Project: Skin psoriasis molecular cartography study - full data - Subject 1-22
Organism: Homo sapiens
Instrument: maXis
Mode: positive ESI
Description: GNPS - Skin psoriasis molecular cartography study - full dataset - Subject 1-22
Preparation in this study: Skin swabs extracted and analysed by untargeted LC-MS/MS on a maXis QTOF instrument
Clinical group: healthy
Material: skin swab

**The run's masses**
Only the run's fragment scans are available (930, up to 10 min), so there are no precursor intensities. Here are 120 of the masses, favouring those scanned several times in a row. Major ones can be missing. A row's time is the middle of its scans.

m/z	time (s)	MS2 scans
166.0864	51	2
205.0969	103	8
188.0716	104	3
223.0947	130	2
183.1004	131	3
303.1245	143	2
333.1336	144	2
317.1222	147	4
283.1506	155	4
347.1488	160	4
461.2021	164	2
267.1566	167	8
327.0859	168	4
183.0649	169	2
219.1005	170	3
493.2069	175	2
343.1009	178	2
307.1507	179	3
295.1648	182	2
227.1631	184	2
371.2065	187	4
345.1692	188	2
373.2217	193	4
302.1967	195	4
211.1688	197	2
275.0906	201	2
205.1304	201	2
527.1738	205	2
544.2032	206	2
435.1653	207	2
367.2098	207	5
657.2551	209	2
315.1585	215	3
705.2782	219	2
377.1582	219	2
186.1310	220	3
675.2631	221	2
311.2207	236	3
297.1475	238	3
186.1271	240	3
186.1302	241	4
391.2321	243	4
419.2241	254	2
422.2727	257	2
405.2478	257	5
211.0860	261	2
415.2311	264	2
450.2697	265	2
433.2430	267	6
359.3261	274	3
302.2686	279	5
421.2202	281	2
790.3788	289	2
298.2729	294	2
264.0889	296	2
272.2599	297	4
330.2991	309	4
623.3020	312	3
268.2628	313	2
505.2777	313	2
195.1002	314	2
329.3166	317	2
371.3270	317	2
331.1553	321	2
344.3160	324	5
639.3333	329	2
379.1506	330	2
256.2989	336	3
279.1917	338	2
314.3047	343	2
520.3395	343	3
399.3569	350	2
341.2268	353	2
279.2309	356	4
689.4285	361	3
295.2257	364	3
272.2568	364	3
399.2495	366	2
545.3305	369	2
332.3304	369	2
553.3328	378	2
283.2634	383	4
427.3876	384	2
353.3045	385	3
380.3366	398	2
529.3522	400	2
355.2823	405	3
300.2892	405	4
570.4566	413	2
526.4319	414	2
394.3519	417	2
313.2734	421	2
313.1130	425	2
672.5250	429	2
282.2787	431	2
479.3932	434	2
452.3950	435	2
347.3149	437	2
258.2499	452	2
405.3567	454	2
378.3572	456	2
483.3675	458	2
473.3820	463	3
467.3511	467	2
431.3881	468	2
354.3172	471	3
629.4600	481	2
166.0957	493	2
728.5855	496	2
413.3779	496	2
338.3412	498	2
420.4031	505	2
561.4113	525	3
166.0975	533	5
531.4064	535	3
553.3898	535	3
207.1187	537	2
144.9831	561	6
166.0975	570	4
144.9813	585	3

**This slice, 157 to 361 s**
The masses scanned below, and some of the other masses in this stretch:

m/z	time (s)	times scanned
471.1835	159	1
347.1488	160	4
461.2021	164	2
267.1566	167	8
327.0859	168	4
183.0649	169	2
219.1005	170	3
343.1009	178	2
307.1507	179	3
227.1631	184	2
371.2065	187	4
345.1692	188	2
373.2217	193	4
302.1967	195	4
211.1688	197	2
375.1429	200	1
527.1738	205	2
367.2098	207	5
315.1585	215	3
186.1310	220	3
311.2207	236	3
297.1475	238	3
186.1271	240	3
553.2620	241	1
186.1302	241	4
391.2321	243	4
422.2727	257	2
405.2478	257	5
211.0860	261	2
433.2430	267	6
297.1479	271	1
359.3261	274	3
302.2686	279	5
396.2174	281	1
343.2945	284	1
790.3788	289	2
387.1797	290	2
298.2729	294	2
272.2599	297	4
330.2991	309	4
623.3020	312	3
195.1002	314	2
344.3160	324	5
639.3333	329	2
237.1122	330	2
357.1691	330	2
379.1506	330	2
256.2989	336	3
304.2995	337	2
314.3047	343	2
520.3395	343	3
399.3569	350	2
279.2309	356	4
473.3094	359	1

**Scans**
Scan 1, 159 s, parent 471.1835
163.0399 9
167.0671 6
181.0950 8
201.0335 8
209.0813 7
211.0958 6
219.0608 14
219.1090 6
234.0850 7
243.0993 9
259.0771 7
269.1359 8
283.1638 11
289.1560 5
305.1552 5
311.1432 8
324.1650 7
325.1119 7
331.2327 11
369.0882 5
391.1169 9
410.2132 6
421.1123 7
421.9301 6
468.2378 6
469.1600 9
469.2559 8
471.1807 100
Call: Best ion formula, uncertain: C20H32NaO11+. The call may need more than this one scan.

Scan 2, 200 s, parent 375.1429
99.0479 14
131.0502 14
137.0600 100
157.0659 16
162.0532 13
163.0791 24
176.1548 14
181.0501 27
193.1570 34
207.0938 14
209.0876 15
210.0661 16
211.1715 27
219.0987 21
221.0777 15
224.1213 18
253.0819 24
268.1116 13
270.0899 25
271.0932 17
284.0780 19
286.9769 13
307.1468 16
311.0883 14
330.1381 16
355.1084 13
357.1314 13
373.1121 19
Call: Mass differences fit H2O to 357.1314, C3H9NO2 to 284.0780.

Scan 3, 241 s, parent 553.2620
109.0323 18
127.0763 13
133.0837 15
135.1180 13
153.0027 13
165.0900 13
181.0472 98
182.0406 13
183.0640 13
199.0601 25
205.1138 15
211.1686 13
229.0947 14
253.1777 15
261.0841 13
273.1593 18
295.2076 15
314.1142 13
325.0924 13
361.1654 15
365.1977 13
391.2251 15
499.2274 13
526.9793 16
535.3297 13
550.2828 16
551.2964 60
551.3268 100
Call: Mass differences fit 3 H2O to 499.2274. Small ions: 127.0763 C7H11O2+.

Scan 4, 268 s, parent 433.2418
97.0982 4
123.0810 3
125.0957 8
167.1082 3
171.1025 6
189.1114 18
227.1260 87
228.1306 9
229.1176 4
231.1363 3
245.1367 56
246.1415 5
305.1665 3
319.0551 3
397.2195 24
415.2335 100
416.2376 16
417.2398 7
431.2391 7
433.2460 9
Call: Best ion formula, uncertain: C21H37O9+.
Peaks: 125.0957 C8H13O+; 171.1025 C9H15O3+; 189.1114 C9H17O4+; 227.1260 C12H19O4+; 245.1367 C12H21O5+; 397.2195 C21H33O7+ (2 H2O lost); 415.2335 C21H35O8+ (H2O lost)

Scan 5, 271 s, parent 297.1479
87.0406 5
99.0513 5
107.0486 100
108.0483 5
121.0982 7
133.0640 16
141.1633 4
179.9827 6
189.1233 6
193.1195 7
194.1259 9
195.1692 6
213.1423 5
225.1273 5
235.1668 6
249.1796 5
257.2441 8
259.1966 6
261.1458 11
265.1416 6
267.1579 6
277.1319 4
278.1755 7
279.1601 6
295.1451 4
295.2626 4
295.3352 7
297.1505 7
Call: C19H21O3+; most likely C19H20O3 as [M+H]+. No structure assigned. Confidence 0.92.
Possible structures for C19H20O3 [M+H]+ (probability): Platyphyllenone, O=C(C=CCCc1ccc(O)cc1)CCc1ccc(O)cc1 (0.22); none of these (0.78)
Peaks: 107.0486 C7H7O+; 133.0640 C9H9O+; 225.1273 C16H17O+ (C3H4O2 lost); 297.1505 precursor

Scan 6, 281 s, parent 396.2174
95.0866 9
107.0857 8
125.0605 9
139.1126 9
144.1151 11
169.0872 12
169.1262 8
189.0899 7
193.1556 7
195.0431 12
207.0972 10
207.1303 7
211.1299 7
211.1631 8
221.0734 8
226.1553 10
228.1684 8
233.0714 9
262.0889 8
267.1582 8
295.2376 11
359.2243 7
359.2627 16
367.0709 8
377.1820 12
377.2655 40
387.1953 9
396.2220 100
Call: Small ions: 139.1126 C9H15O+, 125.0605 C7H9O2+, 107.0857 C8H11+, 95.0866 C7H11+.

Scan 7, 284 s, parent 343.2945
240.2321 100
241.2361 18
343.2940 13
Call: The ion is C19H39N2O3+. Confidence 1.00. Class: Carboxylic acids and derivatives.
Peaks: 240.2321 C15H30NO+; 343.2940 precursor

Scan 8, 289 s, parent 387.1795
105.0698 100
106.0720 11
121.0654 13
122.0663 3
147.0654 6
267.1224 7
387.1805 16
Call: C22H27O6+; most likely C22H26O6 as [M+H]+. No structure assigned. Confidence 0.90.
Possible structures for C22H26O6 [M+H]+ (probability): Cc1ccc(C2OC3COC(c4ccc(C)cc4)OC3C(C(O)CO)O2)cc1 (0.51); Cc1ccc(C2OCC(C3OC(c4ccc(C)cc4)OC3C(O)CO)O2)cc1 (0.05); Cc1ccc(C2OCC(C(O)C(O)C3COC(c4ccc(C)cc4)O3)O2)cc1 (0.04); none of these (0.40)
Peaks: 105.0698 C8H9+; 121.0654 C8H9O+; 147.0654 C6H11O4+; 267.1224 C14H19O5+; 387.1805 precursor

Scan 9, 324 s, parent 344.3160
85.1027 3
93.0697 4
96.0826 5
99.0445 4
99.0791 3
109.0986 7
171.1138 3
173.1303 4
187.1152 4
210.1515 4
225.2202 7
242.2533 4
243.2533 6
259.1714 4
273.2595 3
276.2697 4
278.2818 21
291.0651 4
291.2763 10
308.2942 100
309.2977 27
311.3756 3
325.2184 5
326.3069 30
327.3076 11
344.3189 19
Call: The ion is C20H42NO3+. This scan alone may not settle the call. Confidence 0.97.
Peaks: 93.0697 C7H9+; 225.2202 C15H29O+; 278.2818 C19H36N+; 308.2942 C20H38NO+ (2 H2O lost); 326.3069 C20H40NO2+ (H2O lost); 344.3189 precursor

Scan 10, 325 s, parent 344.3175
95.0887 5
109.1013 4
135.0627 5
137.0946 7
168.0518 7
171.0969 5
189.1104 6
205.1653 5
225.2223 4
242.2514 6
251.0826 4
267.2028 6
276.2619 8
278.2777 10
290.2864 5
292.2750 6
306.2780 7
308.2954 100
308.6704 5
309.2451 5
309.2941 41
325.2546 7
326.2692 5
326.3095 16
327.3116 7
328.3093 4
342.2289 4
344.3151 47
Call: Best ion formula, uncertain: C20H42NO3+. Confidence 0.86.
Peaks: 109.1013 C8H13+; 225.2223 C15H29O+; 308.2954 C20H38NO+ (2 H2O lost); 344.3151 precursor

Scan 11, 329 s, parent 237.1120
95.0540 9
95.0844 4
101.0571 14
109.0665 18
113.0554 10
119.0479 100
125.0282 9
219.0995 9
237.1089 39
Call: The ion is C13H17O4+. This scan alone may not settle the call. Confidence 0.95.
Peaks: 95.0844 C7H11+; 119.0479 C8H7O+

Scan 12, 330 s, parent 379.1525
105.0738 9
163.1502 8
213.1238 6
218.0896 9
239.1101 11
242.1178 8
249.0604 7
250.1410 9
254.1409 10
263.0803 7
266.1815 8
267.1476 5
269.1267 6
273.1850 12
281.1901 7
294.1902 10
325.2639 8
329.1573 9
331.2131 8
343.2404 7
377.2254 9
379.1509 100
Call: Best ion formula, uncertain: C21H24NaO5+. This ion alone may not settle the call.

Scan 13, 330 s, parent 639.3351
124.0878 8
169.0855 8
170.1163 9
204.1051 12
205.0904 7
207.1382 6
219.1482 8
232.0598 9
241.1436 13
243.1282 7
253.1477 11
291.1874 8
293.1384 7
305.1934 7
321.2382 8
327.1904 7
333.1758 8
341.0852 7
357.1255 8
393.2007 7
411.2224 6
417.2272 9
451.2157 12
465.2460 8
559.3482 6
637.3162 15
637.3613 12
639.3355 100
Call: The ion is C31H52NaO12+. This ion alone may not settle the call. Confidence 0.96.
Peaks: 169.0855 C9H13O3+; 207.1382 C13H19O2+; 241.1436 C13H21O4+; 293.1384 C16H21O5+; 305.1934 C15H29O6+; 321.2382 C18H34NaO3+; 327.1904 C19H28NaO3+; 411.2224 C18H35O10+; 417.2272 C22H34NaO6+; 639.3355 precursor

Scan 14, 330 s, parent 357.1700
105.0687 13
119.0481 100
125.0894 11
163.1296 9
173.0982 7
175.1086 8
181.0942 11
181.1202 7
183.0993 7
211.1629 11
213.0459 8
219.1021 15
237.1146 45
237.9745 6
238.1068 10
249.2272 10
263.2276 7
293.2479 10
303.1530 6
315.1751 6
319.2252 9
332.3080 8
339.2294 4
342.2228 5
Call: Best ion formula, uncertain: C21H25O5+. Confidence 0.61.
Peaks: 105.0687 C8H9+; 119.0481 C8H7O+; 219.1021 C13H15O3+

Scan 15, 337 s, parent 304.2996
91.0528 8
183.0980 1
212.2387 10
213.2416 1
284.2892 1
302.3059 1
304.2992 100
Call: The ion is C21H38N+. This scan alone may not settle the call.

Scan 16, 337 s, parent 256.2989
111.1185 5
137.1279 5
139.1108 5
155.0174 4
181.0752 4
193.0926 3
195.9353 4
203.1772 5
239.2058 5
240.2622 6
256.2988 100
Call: The ion is C17H38N+. This scan alone may not settle the call.

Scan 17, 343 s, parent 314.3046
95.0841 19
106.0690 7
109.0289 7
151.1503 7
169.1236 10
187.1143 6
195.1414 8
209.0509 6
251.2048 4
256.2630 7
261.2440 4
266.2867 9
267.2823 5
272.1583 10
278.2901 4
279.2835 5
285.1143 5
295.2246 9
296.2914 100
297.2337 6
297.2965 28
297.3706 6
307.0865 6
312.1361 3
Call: The ion is C19H40NO2+. This scan alone may not settle the call.

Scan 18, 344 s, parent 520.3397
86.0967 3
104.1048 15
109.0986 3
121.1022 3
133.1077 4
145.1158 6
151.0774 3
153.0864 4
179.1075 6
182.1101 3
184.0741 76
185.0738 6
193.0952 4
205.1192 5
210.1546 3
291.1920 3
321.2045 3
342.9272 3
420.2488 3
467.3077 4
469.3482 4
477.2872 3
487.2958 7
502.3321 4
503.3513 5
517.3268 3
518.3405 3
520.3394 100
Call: Tentatively the lipid LPC 18:2 (C26H50NO7P, [M+H]+). Confidence 0.58.
Peaks: 121.1022 C9H13+; 179.1075 C11H15O2+; 420.2488 C20H39NO6P+; 502.3321 C26H49NO6P+ (H2O lost); 520.3394 precursor

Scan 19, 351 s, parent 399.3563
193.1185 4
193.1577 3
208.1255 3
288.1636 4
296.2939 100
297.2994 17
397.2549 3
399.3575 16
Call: Likely pendecamaine, CCCCCCCCCCCCCCCC(=O)NCCC[N+](C)(C)CC(=O)[O-] or a close isomer (C23H46N2O3, [M+H]+). This scan alone may not settle the call. Confidence 0.76.
Peaks: 296.2939 C19H38NO+; 399.3575 precursor

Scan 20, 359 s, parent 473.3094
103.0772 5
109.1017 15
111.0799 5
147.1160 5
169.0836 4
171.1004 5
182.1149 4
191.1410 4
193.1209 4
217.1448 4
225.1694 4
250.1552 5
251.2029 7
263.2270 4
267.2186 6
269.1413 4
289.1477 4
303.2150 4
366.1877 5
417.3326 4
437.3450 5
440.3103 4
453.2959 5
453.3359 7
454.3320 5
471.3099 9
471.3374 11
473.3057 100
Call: Small ions: 109.1017 C8H13+.

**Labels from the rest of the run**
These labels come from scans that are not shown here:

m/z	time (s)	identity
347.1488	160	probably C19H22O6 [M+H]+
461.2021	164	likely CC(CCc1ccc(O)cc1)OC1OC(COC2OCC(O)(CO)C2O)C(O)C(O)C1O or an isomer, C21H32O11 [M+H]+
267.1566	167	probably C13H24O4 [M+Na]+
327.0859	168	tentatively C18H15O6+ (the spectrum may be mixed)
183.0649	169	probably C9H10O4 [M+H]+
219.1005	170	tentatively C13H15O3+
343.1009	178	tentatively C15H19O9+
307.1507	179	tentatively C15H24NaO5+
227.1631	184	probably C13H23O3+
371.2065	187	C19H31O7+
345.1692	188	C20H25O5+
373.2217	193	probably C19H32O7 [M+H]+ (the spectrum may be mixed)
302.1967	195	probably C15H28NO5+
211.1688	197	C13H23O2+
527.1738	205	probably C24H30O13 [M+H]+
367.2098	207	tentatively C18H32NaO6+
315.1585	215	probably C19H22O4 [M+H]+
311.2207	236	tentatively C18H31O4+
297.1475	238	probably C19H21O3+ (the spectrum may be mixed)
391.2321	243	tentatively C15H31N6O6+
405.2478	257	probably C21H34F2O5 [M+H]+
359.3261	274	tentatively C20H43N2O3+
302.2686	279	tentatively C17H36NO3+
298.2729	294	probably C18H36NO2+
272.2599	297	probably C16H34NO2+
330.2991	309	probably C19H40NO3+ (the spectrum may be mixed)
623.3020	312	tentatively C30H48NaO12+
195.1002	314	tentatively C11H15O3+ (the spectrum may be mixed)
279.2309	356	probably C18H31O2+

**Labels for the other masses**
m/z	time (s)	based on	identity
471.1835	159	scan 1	tentatively C20H32NaO11+
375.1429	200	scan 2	not assigned
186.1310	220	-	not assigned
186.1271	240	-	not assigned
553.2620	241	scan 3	not assigned
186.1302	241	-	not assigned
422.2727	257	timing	probably [M+NH4]+ of the molecule that gives 405.2478 (C21H34F2O5)
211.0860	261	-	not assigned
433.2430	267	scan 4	tentatively C21H37O9+
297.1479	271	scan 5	probably C19H20O3 [M+H]+
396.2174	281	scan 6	not assigned
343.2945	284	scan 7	C19H39N2O3+
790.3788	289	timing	probably [2M+NH4]+ of the molecule that gives 387.1797 (C22H26O6)
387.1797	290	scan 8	probably C22H26O6 [M+H]+
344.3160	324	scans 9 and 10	probably C20H42NO3+
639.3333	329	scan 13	probably C31H52NaO12+
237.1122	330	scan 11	probably C13H17O4+
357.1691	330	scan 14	tentatively C21H25O5+
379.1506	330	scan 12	tentatively C21H24NaO5+
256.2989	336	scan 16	probably C17H38N+
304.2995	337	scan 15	probably C21H38N+
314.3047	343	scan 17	probably C19H40NO2+
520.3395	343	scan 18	tentatively LPC 18:2, C26H50NO7P [M+H]+
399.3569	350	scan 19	likely pendecamaine or an isomer, C23H46N2O3 [M+H]+, usually a lab contaminant
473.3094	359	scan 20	not assigned

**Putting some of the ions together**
- At 257 s, 2 masses probably come from one molecule, C21H34F2O5: 405.2478 [M+H]+ and 422.2727 [M+NH4]+.
- At 290 s, 2 masses probably come from one molecule, C22H26O6: 387.1797 [M+H]+ and 790.3788 [2M+NH4]+.